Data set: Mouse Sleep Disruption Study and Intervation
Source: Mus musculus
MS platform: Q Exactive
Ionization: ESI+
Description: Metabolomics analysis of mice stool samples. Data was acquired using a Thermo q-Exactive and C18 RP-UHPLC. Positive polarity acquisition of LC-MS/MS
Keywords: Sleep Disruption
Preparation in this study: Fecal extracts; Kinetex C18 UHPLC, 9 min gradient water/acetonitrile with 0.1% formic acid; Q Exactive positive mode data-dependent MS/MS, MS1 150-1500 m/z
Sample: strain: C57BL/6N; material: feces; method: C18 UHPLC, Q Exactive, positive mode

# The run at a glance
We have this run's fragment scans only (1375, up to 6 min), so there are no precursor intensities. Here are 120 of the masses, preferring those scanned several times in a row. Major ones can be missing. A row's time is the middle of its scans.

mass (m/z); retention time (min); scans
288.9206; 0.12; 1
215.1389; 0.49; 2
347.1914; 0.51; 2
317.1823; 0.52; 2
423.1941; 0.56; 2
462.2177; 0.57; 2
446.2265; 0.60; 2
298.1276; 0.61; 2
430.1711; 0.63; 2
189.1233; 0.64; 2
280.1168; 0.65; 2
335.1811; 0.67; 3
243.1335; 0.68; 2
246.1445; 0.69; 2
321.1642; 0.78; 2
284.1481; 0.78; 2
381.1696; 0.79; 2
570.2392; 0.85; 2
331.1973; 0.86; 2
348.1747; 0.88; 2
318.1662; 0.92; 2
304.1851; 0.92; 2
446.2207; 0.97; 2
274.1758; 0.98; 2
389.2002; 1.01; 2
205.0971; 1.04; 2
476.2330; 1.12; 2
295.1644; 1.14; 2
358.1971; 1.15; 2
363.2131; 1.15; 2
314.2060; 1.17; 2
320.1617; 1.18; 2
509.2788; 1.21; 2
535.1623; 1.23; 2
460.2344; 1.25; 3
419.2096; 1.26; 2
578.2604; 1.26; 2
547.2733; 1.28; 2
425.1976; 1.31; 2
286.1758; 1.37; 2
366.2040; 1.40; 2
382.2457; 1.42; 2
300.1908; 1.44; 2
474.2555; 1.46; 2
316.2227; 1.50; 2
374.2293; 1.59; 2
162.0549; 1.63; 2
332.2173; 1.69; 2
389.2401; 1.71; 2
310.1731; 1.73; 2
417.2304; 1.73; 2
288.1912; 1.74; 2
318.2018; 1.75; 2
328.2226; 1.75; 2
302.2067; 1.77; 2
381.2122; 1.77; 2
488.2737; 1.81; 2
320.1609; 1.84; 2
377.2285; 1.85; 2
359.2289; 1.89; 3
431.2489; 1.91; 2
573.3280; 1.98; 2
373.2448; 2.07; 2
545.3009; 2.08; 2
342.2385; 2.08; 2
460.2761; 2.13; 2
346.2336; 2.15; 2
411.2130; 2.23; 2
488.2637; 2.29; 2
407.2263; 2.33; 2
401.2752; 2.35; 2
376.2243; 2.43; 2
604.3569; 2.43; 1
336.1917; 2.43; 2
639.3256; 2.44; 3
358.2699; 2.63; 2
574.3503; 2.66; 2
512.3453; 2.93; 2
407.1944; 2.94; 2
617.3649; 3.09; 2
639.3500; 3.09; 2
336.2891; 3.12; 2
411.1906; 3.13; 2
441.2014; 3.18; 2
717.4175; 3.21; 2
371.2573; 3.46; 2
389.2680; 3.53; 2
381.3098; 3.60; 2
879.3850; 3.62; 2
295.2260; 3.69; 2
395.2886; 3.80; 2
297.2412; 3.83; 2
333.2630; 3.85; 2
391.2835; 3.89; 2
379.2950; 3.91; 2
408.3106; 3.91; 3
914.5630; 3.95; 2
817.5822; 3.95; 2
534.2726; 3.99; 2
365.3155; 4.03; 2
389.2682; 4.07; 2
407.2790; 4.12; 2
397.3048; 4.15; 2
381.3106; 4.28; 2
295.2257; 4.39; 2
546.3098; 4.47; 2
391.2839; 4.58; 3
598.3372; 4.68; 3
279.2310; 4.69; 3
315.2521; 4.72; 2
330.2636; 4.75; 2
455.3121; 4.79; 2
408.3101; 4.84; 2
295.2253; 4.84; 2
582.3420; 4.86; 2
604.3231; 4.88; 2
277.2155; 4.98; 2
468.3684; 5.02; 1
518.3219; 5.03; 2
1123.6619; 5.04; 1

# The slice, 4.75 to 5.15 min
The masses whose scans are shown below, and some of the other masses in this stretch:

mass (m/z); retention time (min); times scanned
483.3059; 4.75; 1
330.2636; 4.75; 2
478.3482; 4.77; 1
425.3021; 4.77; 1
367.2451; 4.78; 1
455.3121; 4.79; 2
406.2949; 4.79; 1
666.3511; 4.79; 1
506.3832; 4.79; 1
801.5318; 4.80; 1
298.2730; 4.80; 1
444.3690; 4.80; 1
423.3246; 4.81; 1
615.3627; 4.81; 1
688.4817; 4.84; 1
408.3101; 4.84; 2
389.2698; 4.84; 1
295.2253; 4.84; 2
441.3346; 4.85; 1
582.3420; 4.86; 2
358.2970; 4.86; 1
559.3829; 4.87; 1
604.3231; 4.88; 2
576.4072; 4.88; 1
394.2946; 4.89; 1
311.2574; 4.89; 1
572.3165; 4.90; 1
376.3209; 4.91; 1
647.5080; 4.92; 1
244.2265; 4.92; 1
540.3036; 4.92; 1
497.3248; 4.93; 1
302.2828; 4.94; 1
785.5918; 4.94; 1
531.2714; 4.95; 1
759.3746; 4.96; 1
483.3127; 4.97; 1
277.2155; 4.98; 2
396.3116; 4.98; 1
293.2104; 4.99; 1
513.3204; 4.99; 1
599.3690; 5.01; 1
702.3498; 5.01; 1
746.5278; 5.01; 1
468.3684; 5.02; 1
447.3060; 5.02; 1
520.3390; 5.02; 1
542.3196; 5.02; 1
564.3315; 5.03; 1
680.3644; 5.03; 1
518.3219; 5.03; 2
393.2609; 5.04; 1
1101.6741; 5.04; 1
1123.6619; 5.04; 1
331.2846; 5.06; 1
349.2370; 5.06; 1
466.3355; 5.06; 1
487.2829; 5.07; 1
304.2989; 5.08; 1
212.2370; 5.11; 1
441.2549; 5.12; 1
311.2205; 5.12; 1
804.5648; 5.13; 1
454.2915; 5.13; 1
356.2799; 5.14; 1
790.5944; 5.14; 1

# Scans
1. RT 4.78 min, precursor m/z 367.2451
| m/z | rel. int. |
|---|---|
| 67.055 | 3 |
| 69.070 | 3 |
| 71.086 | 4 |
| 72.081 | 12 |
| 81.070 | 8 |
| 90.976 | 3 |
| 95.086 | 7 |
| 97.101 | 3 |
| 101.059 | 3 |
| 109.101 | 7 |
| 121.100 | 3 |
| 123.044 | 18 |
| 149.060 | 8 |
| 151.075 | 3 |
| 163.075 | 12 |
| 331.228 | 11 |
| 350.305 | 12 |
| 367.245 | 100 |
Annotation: [M+Na]+ of C19H36O5; a weak lead is bempedoic acid, CC(C)(CCCCCC(O)CCCCCC(C)(C)C(=O)O)C(=O)O or something close to it. This scan alone may not settle the call. Estimated probability 0.53.
Peak formulas, by exact mass:
  367.245 = C19H36NaO5+ (precursor)
  163.075 = C10H11O2+
  151.075 = C9H11O2+
  149.060 = C9H9O2+
  123.044 = C7H7O2+
  109.101 = C8H13+
  101.059 = C5H9O2+
  97.101 = C7H13+
  95.086 = C7H11+
  81.070 = C6H9+
  71.086 = C5H11+
  69.070 = C5H9+
  67.055 = C5H7+

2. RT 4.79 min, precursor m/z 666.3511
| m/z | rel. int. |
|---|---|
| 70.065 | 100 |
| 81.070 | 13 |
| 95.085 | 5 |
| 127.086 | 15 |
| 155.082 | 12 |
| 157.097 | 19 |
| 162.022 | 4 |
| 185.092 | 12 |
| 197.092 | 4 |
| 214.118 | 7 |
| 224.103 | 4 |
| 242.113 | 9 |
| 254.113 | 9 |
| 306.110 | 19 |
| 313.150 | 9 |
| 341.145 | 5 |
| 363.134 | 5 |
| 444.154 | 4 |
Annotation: Tentative composition C32H52N5O8S+. Estimated probability 0.51.
Peak formulas, by exact mass:
  341.145 = C14H21N4O6+
  306.110 = C11H20N3O5S+
  254.113 = C11H16N3O4+
  242.113 = C10H16N3O4+
  214.118 = C9H16N3O3+
  197.092 = C9H13N2O3+
  185.092 = C8H13N2O3+
  162.022 = C5H8NO3S+
  157.097 = C7H13N2O2+
  155.082 = C7H11N2O2+
  127.086 = C6H11N2O+
  95.085 = C7H11+
  81.070 = C6H9+
  70.065 = C4H8N+

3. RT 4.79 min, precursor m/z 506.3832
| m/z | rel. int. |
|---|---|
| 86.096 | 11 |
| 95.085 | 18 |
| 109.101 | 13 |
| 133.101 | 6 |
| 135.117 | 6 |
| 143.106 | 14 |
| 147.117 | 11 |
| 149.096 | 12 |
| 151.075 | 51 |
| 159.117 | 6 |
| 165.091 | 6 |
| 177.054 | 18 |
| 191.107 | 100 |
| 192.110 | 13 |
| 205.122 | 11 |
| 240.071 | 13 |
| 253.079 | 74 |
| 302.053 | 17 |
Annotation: Likely formula C30H48O5 ([M+NH4]+, ion C30H52NO5+). Estimated probability 0.83.
Peak formulas, by exact mass:
  205.122 = C13H17O2+
  191.107 = C12H15O2+
  177.054 = C10H9O3+
  165.091 = C10H13O2+
  159.117 = C12H15+
  151.075 = C9H11O2+
  149.096 = C10H13O+
  147.117 = C11H15+
  143.106 = C8H15O2+
  135.117 = C10H15+
  133.101 = C10H13+
  109.101 = C8H13+
  95.085 = C7H11+

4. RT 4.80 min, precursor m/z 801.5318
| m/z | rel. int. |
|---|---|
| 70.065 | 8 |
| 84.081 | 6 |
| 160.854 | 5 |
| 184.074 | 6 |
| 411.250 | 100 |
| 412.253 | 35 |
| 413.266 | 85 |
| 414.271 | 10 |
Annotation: Fragments with one fitting formula: 84.081 C5H10N+, 70.065 C4H8N+. No formula scored well. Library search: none.

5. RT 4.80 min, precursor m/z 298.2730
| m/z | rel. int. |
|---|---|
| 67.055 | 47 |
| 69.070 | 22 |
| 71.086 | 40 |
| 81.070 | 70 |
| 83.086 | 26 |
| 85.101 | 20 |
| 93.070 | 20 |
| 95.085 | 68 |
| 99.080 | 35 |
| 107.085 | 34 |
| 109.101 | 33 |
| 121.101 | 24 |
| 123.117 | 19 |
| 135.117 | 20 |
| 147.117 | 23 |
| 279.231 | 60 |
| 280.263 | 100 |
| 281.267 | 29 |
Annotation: The ion is C18H36NO2+. Estimated probability 1.00.
Peak formulas, by exact mass:
  280.263 = C18H34NO+ (H2O lost)
  147.117 = C11H15+
  135.117 = C10H15+
  123.117 = C9H15+
  121.101 = C9H13+
  109.101 = C8H13+
  107.085 = C8H11+
  99.080 = C6H11O+
  95.085 = C7H11+
  93.070 = C7H9+
  85.101 = C6H13+
  83.086 = C6H11+
  81.070 = C6H9+
  71.086 = C5H11+
  69.070 = C5H9+
  67.055 = C5H7+

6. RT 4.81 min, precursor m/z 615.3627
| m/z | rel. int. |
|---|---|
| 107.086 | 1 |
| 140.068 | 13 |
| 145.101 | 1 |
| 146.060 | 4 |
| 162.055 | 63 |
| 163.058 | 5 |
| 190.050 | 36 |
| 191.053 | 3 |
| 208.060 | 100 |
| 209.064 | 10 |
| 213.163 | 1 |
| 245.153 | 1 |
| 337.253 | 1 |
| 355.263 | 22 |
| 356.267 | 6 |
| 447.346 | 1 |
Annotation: Tentative composition C34H51N2O8+. Estimated probability 0.65.
Peak formulas, by exact mass:
  355.263 = C24H35O2+
  208.060 = C10H10NO4+
  190.050 = C10H8NO3+
  162.055 = C9H8NO2+
  146.060 = C9H8NO+

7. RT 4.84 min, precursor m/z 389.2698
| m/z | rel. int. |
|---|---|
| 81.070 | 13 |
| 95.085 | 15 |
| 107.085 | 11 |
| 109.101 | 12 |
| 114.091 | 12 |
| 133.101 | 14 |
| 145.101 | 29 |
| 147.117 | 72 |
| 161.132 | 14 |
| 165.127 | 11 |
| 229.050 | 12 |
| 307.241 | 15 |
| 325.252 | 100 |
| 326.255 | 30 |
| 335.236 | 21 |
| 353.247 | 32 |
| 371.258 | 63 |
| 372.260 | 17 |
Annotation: Likely formula C24H36O4 ([M+H]+, ion C24H37O4+). Estimated probability 0.85. Likely class: Steroids and steroid derivatives.
Candidates for C24H36O4 [M+H]+, with the chance of each:
  0.48 3,12-Diketocholanic acid, CC(CCC(=O)O)C1CCC2C3CCC4CC(=O)CCC4(C)C3CC(=O)C12C
  0.04 7,12-Dioxo-5beta-cholan-24-oic acid, CC(CCC(=O)O)C1CCC2C3C(=O)CC4CCCCC4(C)C3CC(=O)C12C
  0.04 CC(CCC(=O)O)C1CCC2C3CCC4CCCC(=O)C4(C)C3CC(=O)C12C
  0.03 3,7-Diketocholanic acid, CC(CCC(=O)O)C1CCC2C3C(=O)CC4CC(=O)CCC4(C)C3CCC12C
  0.41 other
Peak formulas, by exact mass:
  371.258 = C24H35O3+ (H2O lost)
  353.247 = C24H33O2+ (2 H2O lost)
  335.236 = C24H31O+ (3 H2O lost)
  325.252 = C23H33O+ (CH2O2 + H2O lost)
  307.241 = C23H31+
  165.127 = C11H17O+
  161.132 = C12H17+
  147.117 = C11H15+
  145.101 = C11H13+
  133.101 = C10H13+
  109.101 = C8H13+
  107.085 = C8H11+
  95.085 = C7H11+
  81.070 = C6H9+

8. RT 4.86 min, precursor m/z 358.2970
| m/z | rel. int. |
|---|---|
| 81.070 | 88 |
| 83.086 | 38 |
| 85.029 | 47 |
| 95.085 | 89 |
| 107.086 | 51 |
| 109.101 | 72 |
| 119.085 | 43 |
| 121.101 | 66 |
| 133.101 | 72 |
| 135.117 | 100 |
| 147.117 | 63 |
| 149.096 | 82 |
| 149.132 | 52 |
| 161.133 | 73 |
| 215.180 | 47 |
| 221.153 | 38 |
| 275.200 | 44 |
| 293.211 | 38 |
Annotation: Tentative composition C20H40NO4+. Estimated probability 0.89. Likely class: Fatty Acyls. This scan alone may not settle the call.
Peak formulas, by exact mass:
  161.133 = C12H17+
  149.132 = C11H17+
  149.096 = C10H13O+
  147.117 = C11H15+
  135.117 = C10H15+
  133.101 = C10H13+
  121.101 = C9H13+
  119.085 = C9H11+
  109.101 = C8H13+
  107.086 = C8H11+
  95.085 = C7H11+
  85.029 = C4H5O2+
  83.086 = C6H11+
  81.070 = C6H9+

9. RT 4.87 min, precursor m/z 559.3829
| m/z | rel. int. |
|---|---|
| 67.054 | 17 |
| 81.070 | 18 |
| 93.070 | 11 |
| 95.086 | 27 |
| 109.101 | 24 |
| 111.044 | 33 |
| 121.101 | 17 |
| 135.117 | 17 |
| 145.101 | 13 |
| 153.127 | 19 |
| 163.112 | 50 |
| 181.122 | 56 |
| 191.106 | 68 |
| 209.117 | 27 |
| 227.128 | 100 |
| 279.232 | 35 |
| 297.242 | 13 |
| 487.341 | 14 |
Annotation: Likely formula C30H54O9 ([M+H]+, ion C30H55O9+). Estimated probability 0.77.
Peak formulas, by exact mass:
  487.341 = C30H47O5+
  297.242 = C18H33O3+
  279.232 = C18H31O2+
  227.128 = C12H19O4+
  209.117 = C12H17O3+
  191.106 = C12H15O2+
  181.122 = C11H17O2+
  163.112 = C11H15O+
  153.127 = C10H17O+
  145.101 = C11H13+
  135.117 = C10H15+
  121.101 = C9H13+
  111.044 = C6H7O2+
  109.101 = C8H13+
  95.086 = C7H11+
  93.070 = C7H9+
  81.070 = C6H9+
  67.054 = C5H7+

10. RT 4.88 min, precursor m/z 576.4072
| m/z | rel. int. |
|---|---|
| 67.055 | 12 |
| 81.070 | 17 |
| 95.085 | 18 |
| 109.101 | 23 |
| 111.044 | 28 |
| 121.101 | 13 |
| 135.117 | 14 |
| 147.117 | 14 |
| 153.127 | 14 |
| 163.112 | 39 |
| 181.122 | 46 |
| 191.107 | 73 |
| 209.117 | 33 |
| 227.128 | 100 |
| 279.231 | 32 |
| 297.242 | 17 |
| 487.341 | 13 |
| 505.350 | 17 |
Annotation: Elutes with scan 9, and the two masses fit one molecule, C30H54O9, as [M+H]+ there and [M+NH4]+ here. That would make the ion C30H58NO9+.
Peak formulas, by exact mass:
  505.350 = C30H49O6+
  487.341 = C30H47O5+
  297.242 = C18H33O3+
  279.231 = C18H31O2+
  227.128 = C12H19O4+
  209.117 = C12H17O3+
  191.107 = C12H15O2+
  181.122 = C11H17O2+
  163.112 = C11H15O+
  153.127 = C10H17O+
  147.117 = C11H15+
  135.117 = C10H15+
  121.101 = C9H13+
  111.044 = C6H7O2+
  109.101 = C8H13+
  95.085 = C7H11+
  81.070 = C6H9+
  67.055 = C5H7+

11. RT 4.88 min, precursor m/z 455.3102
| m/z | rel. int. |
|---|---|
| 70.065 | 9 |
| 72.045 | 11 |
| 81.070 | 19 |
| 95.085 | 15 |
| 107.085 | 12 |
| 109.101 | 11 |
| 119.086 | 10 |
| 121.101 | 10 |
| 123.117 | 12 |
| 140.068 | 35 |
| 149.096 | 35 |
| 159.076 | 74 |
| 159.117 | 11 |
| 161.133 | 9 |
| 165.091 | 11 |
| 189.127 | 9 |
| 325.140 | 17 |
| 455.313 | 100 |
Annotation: Fragments with one fitting formula: 161.133 C12H17+, 159.117 C12H15+, 159.076 C6H11N2O3+, 123.117 C9H15+, 121.101 C9H13+, 119.086 C9H11+, 109.101 C8H13+, 107.085 C8H11+, 95.085 C7H11+, 81.070 C6H9+, 72.045 C3H6NO+, 70.065 C4H8N+. No formula scored well. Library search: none.

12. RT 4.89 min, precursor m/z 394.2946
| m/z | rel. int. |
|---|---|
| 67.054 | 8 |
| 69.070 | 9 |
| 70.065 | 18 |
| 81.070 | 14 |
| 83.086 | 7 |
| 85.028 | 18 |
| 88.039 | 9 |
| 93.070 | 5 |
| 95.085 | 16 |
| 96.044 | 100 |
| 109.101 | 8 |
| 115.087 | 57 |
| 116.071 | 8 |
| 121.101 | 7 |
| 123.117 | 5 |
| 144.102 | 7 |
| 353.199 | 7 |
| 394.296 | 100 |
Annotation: Tentative composition C23H40NO4+. This scan alone may not settle the call. Estimated probability 0.77.
Peak formulas, by exact mass:
  394.296 = C23H40NO4+ (precursor)
  144.102 = C7H14NO2+
  123.117 = C9H15+
  121.101 = C9H13+
  116.071 = C5H10NO2+
  109.101 = C8H13+
  96.044 = C5H6NO+
  95.085 = C7H11+
  93.070 = C7H9+
  88.039 = C3H6NO2+
  85.028 = C4H5O2+
  83.086 = C6H11+
  81.070 = C6H9+
  70.065 = C4H8N+
  69.070 = C5H9+
  67.054 = C5H7+

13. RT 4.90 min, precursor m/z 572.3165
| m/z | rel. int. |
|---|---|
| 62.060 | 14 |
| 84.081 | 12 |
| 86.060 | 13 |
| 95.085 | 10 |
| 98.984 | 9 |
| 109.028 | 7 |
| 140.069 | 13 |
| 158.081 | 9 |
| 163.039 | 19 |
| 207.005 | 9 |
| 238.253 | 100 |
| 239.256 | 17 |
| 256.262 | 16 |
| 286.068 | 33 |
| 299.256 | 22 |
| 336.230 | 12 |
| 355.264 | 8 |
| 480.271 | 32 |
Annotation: Fragments with one fitting formula: 109.028 C6H5O2+, 95.085 C7H11+, 86.060 C4H8NO+, 84.081 C5H10N+, 62.060 C2H8NO+. No formula scored well. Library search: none.

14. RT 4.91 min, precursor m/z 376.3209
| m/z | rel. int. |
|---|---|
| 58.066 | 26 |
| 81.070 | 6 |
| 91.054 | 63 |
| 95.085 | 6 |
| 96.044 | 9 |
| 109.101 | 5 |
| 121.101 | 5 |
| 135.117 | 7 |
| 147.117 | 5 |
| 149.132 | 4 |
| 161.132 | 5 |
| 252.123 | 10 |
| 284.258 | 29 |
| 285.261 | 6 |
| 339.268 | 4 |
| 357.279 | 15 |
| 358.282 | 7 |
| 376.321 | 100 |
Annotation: Likely formula C24H42NO2 ([M]+, ion C24H42NO2+). Estimated probability 0.82.
Peak formulas, by exact mass:
  376.321 = C24H42NO2+ (precursor)
  284.258 = C17H34NO2+ (C7H8 lost)
  161.132 = C12H17+
  149.132 = C11H17+
  147.117 = C11H15+
  135.117 = C10H15+
  121.101 = C9H13+
  109.101 = C8H13+
  96.044 = C5H6NO+
  95.085 = C7H11+
  91.054 = C7H7+
  81.070 = C6H9+
  58.066 = C3H8N+

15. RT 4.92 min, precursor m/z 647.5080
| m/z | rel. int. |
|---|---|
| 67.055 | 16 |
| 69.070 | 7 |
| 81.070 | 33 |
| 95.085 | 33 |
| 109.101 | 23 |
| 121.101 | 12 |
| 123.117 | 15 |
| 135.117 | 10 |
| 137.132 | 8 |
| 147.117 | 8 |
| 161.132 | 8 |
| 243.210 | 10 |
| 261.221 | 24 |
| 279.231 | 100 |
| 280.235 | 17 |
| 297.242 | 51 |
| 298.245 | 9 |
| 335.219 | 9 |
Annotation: Tentative composition C36H71O9+. This ion alone may not settle the call. Estimated probability 0.83.
Peak formulas, by exact mass:
  297.242 = C18H33O3+
  279.231 = C18H31O2+
  261.221 = C18H29O+
  243.210 = C18H27+
  161.132 = C12H17+
  147.117 = C11H15+
  137.132 = C10H17+
  135.117 = C10H15+
  123.117 = C9H15+
  121.101 = C9H13+
  109.101 = C8H13+
  95.085 = C7H11+
  81.070 = C6H9+
  69.070 = C5H9+
  67.055 = C5H7+

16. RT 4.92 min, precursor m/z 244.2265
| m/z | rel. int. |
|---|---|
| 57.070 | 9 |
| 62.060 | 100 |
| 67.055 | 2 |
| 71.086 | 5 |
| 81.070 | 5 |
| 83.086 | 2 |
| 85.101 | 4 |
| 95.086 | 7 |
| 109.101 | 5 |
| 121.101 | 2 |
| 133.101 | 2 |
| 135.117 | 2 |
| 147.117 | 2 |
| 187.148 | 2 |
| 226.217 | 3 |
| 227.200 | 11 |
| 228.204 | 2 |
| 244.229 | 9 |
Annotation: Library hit: N-lauroylethanolamine; C14H29NO2; [M+H]+; CCCCCCCCCCCC(=O)NCCO. Chain, branch and double-bond positions are not determined.
Peak formulas, by exact mass:
  244.229 = C14H30NO2+ (precursor)
  227.200 = C14H27O2+ (NH3 lost)
  226.217 = C14H28NO+ (H2O lost)
  109.101 = C8H13+
  95.086 = C7H11+
  81.070 = C6H9+
  71.086 = C5H11+
  67.055 = C5H7+
  62.060 = C2H8NO+
  57.070 = C4H9+

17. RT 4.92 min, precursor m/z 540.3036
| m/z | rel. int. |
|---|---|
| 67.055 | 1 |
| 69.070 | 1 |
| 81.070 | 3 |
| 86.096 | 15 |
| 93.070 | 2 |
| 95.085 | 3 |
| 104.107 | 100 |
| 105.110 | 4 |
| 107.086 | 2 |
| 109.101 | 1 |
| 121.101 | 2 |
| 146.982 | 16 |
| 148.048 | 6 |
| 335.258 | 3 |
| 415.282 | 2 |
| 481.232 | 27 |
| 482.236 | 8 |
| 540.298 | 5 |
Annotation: Likely formula C26H48NO7P ([M+Na]+, ion C26H48NNaO7P+). Estimated probability 0.98.
Peak formulas, by exact mass:
  481.232 = C23H39NaO7P+ (C3H9N lost)
  146.982 = C2H5NaO4P+
  104.107 = C5H14NO+
  86.096 = C5H12N+

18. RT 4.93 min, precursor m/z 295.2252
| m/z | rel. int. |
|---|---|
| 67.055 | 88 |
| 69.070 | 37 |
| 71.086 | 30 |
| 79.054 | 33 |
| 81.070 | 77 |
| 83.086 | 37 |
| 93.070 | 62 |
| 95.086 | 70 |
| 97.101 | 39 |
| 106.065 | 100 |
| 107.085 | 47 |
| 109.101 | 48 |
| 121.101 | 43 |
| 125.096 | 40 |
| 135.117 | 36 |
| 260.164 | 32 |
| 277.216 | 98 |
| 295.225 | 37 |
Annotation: The ion is C18H31O3+. Estimated probability 1.00.
Peak formulas, by exact mass:
  295.225 = C18H31O3+ (precursor)
  277.216 = C18H29O2+ (H2O lost)
  135.117 = C10H15+
  125.096 = C8H13O+
  121.101 = C9H13+
  109.101 = C8H13+
  107.085 = C8H11+
  97.101 = C7H13+
  95.086 = C7H11+
  93.070 = C7H9+
  83.086 = C6H11+
  81.070 = C6H9+
  79.054 = C6H7+
  71.086 = C5H11+
  69.070 = C5H9+
  67.055 = C5H7+

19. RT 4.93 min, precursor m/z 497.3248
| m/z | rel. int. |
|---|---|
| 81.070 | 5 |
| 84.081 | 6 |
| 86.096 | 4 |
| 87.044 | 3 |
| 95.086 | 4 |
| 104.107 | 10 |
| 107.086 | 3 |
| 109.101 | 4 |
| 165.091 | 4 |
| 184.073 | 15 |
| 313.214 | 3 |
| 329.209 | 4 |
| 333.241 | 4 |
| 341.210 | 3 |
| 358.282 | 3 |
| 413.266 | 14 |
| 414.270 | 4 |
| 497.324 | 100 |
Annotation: Fragments with one fitting formula: 109.101 C8H13+, 107.086 C8H11+, 104.107 C5H14NO+, 95.086 C7H11+, 87.044 C4H7O2+, 86.096 C5H12N+, 84.081 C5H10N+, 81.070 C6H9+. No formula scored well. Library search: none.

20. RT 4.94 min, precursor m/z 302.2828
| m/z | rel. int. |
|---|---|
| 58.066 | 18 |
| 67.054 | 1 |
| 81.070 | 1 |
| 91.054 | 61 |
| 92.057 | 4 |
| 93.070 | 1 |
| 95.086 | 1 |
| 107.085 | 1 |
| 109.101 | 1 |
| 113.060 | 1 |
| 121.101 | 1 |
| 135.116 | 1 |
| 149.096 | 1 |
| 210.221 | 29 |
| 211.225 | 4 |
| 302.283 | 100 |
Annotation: Likely formula C21H36N ([M]+, ion C21H36N+). Estimated probability 0.84. Likely class: Benzene and substituted derivatives.
Candidates for C21H36N [M]+, with the chance of each:
  0.23 C=CCCCCCCCCCC[N+](C)(C)Cc1ccccc1 (in silico)
  0.77 other
Peak formulas, by exact mass:
  302.283 = C21H36N+ (precursor)
  210.221 = C14H28N+ (C7H8 lost)
  91.054 = C7H7+
  58.066 = C3H8N+

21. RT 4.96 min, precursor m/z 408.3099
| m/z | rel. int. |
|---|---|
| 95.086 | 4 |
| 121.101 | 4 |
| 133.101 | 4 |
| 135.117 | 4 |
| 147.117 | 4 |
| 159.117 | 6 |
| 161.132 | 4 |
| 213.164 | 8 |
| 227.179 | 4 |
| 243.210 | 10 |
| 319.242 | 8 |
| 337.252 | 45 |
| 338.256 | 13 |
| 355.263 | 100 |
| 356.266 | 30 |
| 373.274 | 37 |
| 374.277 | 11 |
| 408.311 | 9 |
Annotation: [M+NH4]+ of C24H38O4; a weak lead is 7alpha-hydroxy-3-oxo-5beta-cholan-24-oate, CC(CCC(=O)O)C1CCC2C3C(O)CC4CC(=O)CCC4(C)C3CCC12C or something close to it. Estimated probability 0.68. Likely class: Steroids and steroid derivatives.
Candidates for C24H38O4 [M+NH4]+, with the chance of each:
  0.41 7alpha-hydroxy-3-oxo-5beta-cholan-24-oate, CC(CCC(=O)O)C1CCC2C3C(O)CC4CC(=O)CCC4(C)C3CCC12C
  0.24 12alpha-hydroxy-3-oxo-5beta-cholan-24-oate, CC(CCC(=O)O)C1CCC2C3CCC4CC(=O)CCC4(C)C3CC(O)C12C
  0.06 3beta-Hydroxy-11-oxo-5beta-cholan-24-oic Acid, CC(CCC(=O)O)C1CCC2C3CCC4CC(O)CCC4(C)C3C(=O)CC12C
  0.05 CC(CCC(=O)O)C1CCC2C3CC(=O)C4CC(O)CCC4(C)C3CCC12C
  0.24 other
Peak formulas, by exact mass:
  408.311 = C24H42NO4+ (precursor)
  373.274 = C24H37O3+ (H2O + NH3 lost)
  355.263 = C24H35O2+ (2 H2O + NH3 lost)
  337.252 = C24H33O+
  319.242 = C24H31+
  243.210 = C18H27+
  213.164 = C16H21+
  161.132 = C12H17+
  159.117 = C12H15+
  135.117 = C10H15+
  121.101 = C9H13+

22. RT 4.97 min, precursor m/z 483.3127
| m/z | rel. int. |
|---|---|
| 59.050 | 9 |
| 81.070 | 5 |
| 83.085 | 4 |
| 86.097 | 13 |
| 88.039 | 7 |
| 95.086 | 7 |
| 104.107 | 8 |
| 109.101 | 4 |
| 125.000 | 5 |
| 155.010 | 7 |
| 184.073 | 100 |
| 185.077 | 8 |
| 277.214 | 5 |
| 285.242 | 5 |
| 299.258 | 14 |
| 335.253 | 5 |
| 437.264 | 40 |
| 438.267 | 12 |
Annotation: Fragments with one fitting formula: 104.107 C5H14NO+, 95.086 C7H11+, 88.039 C3H6NO2+, 86.097 C5H12N+, 59.050 C3H7O+. No formula scored well. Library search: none.

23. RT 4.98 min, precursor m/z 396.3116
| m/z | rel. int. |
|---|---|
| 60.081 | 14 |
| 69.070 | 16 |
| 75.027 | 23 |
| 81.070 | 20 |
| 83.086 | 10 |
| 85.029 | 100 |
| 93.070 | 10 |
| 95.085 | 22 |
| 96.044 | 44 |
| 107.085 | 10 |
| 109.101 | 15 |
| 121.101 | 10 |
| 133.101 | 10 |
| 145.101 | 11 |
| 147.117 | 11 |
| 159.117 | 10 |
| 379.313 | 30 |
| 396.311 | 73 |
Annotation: Tentative composition C23H42NO4+. This scan alone may not settle the call. Estimated probability 0.85.
Peak formulas, by exact mass:
  396.311 = C23H42NO4+ (precursor)
  159.117 = C12H15+
  147.117 = C11H15+
  145.101 = C11H13+
  133.101 = C10H13+
  121.101 = C9H13+
  109.101 = C8H13+
  107.085 = C8H11+
  96.044 = C5H6NO+
  95.085 = C7H11+
  93.070 = C7H9+
  85.029 = C4H5O2+
  83.086 = C6H11+
  81.070 = C6H9+
  69.070 = C5H9+
  60.081 = C3H10N+

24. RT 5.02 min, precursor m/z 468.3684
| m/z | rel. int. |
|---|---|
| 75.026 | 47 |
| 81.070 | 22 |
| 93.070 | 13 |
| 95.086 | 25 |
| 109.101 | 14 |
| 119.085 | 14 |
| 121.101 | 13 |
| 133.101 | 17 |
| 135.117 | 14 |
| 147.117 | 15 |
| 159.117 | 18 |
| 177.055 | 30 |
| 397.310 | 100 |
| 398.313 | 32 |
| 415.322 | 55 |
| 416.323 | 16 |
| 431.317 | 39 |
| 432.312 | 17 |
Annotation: Likely formula C27H46O5 ([M+NH4]+, ion C27H50NO5+). Estimated probability 0.97. Likely class: Steroids and steroid derivatives.
Peak formulas, by exact mass:
  415.322 = C27H43O3+ (2 H2O + NH3 lost)
  397.310 = C27H41O2+
  177.055 = C10H9O3+
  159.117 = C12H15+
  147.117 = C11H15+
  135.117 = C10H15+
  133.101 = C10H13+
  121.101 = C9H13+
  119.085 = C9H11+
  109.101 = C8H13+
  95.086 = C7H11+
  93.070 = C7H9+
  81.070 = C6H9+

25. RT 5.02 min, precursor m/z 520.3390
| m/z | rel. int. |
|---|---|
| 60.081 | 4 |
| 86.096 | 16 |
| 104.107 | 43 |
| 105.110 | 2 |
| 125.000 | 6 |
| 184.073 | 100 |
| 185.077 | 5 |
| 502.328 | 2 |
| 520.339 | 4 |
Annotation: Fragments are those of a lysophosphatidylcholine. Mass fits LPC 18:2, C26H50NO7P, as [M+H]+.
Peak formulas, by exact mass:
  520.339 = C26H51NO7P+ (precursor)
  184.073 = C5H15NO4P+
  125.000 = C2H6O4P+
  104.107 = C5H14NO+
  86.096 = C5H12N+
  60.081 = C3H10N+

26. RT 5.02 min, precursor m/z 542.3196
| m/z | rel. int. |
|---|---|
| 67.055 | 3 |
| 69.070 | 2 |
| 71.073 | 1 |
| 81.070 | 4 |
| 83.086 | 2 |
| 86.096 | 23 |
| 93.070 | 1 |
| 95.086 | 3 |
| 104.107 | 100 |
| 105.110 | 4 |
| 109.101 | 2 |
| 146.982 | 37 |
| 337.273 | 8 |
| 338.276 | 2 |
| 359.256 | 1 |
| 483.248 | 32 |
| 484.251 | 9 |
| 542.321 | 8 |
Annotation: Comes out with scan 25, and together they fit one molecule, C26H50NO7P, as [M+H]+ there and [M+Na]+ here. That would make the ion C26H50NNaO7P+.
Peak formulas, by exact mass:
  542.321 = C26H50NNaO7P+ (precursor)
  483.248 = C23H41NaO7P+ (C3H9N lost)
  337.273 = C21H37O3+
  146.982 = C2H5NaO4P+
  104.107 = C5H14NO+
  86.096 = C5H12N+

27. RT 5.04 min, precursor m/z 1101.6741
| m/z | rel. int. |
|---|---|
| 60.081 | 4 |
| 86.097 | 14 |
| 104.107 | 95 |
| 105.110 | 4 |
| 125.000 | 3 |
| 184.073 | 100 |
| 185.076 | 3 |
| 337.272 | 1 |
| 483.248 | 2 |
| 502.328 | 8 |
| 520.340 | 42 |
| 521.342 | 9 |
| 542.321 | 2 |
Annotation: Fragments with one fitting formula: 104.107 C5H14NO+, 86.097 C5H12N+. No formula scored well. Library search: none.

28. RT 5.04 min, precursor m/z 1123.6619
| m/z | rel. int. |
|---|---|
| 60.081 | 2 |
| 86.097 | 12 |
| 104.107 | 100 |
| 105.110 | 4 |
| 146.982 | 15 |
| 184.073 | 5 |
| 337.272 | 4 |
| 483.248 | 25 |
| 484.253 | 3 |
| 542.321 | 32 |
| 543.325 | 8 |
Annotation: Fragments with one fitting formula: 104.107 C5H14NO+, 86.097 C5H12N+. No formula scored well. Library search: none.

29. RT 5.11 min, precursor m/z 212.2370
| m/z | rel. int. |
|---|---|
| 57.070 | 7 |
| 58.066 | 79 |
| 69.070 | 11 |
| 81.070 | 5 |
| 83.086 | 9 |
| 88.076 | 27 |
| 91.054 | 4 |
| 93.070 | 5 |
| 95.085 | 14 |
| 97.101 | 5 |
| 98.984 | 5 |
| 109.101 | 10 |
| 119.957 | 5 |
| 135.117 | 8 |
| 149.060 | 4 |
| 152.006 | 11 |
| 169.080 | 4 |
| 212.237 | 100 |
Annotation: The ion is C14H30N+. Estimated probability 0.99.
Peak formulas, by exact mass:
  212.237 = C14H30N+ (precursor)
  109.101 = C8H13+
  97.101 = C7H13+
  95.085 = C7H11+
  83.086 = C6H11+
  81.070 = C6H9+
  69.070 = C5H9+
  58.066 = C3H8N+
  57.070 = C4H9+

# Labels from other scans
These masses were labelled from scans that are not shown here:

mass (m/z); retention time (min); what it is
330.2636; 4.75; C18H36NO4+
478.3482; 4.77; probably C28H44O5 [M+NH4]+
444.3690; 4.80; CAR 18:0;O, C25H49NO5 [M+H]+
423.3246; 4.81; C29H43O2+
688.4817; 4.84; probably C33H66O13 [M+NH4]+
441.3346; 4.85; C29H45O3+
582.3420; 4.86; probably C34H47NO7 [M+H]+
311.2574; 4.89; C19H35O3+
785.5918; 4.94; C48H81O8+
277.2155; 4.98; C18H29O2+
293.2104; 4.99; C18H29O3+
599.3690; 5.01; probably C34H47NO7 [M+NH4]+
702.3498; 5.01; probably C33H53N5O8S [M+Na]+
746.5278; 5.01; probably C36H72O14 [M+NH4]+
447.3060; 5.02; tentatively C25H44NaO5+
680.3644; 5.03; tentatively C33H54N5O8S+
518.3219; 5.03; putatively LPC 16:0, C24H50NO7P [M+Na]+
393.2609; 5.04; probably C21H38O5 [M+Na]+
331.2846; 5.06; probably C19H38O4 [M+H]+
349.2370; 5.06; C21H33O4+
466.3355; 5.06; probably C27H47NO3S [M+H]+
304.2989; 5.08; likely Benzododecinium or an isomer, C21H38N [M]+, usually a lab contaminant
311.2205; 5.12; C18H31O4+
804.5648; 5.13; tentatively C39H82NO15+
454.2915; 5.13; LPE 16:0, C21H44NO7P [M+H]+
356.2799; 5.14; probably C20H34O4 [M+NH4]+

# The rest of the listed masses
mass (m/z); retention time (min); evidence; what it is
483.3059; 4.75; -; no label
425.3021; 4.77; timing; probably [M+H-2H2O]+ of the molecule that gives 478.3482 (C28H44O5)
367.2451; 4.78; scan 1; tentatively bempedoic acid or an isomer, C19H36O5 [M+Na]+
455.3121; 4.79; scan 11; no label
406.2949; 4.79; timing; probably [M+NH4]+ of the molecule that gives 389.2698 (C24H36O4)
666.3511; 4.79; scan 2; tentatively C32H52N5O8S+
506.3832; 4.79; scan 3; probably C30H48O5 [M+NH4]+
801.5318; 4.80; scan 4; no label
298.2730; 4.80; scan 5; C18H36NO2+
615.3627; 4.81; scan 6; tentatively C34H51N2O8+
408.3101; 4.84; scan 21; tentatively 7alpha-hydroxy-3-oxo-5beta-cholan-24-oate or an isomer, C24H38O4 [M+NH4]+
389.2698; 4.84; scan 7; probably C24H36O4 [M+H]+
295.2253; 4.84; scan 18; C18H31O3+
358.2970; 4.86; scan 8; tentatively C20H40NO4+
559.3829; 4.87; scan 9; probably C30H54O9 [M+H]+
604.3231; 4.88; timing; probably [M+Na]+ of the molecule that gives 582.3420 (C34H47NO7)
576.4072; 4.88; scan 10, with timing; probably [M+NH4]+ of the molecule that gives 559.3829 (C30H54O9)
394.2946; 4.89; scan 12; tentatively C23H40NO4+
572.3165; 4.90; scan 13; no label
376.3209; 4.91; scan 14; probably C24H42NO2 [M]+
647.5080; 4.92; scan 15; tentatively C36H71O9+
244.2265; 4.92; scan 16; putatively N-lauroylethanolamine or an isomer, C14H29NO2 [M+H]+
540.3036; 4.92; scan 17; probably C26H48NO7P [M+Na]+
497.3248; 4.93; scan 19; no label
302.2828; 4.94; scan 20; probably C21H36N [M]+
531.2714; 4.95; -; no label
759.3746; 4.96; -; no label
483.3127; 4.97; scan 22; no label
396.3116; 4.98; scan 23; tentatively C23H42NO4+
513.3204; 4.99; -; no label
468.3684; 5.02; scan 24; probably C27H46O5 [M+NH4]+
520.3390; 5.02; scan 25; LPC 18:2, C26H50NO7P [M+H]+
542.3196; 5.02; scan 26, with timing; probably [M+Na]+ of the molecule that gives 520.3390 (LPC 18:2)
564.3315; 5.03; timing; probably [M+H-H2O]+ of the molecule that gives 599.3690 (C34H47NO7)
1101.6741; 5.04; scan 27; no label
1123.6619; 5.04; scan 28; no label
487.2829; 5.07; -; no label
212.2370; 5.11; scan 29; C14H30N+
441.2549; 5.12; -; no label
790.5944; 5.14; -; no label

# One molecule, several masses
- At 4.77 min, 2 masses probably come from one molecule, C28H44O5: 478.3482 [M+NH4]+ and 425.3021 [M+H-2H2O]+.
- At 4.84 min, 2 masses probably come from one molecule, C24H36O4: 389.2698 [M+H]+ and 406.2949 [M+NH4]+.
- At 4.86 min, 2 masses probably come from one molecule, C34H47NO7: 582.3420 [M+H]+ and 604.3231 [M+Na]+.
- At 4.87 min, 2 masses probably come from one molecule, C30H54O9: 559.3829 [M+H]+ and 576.4072 [M+NH4]+.
- At 5.01 min, 2 masses probably come from one molecule, C34H47NO7: 599.3690 [M+NH4]+ and 564.3315 [M+H-H2O]+.
- At 5.02 min, 2 masses probably come from one molecule, LPC 18:2 (C26H50NO7P): 520.3390 [M+H]+ and 542.3196 [M+Na]+.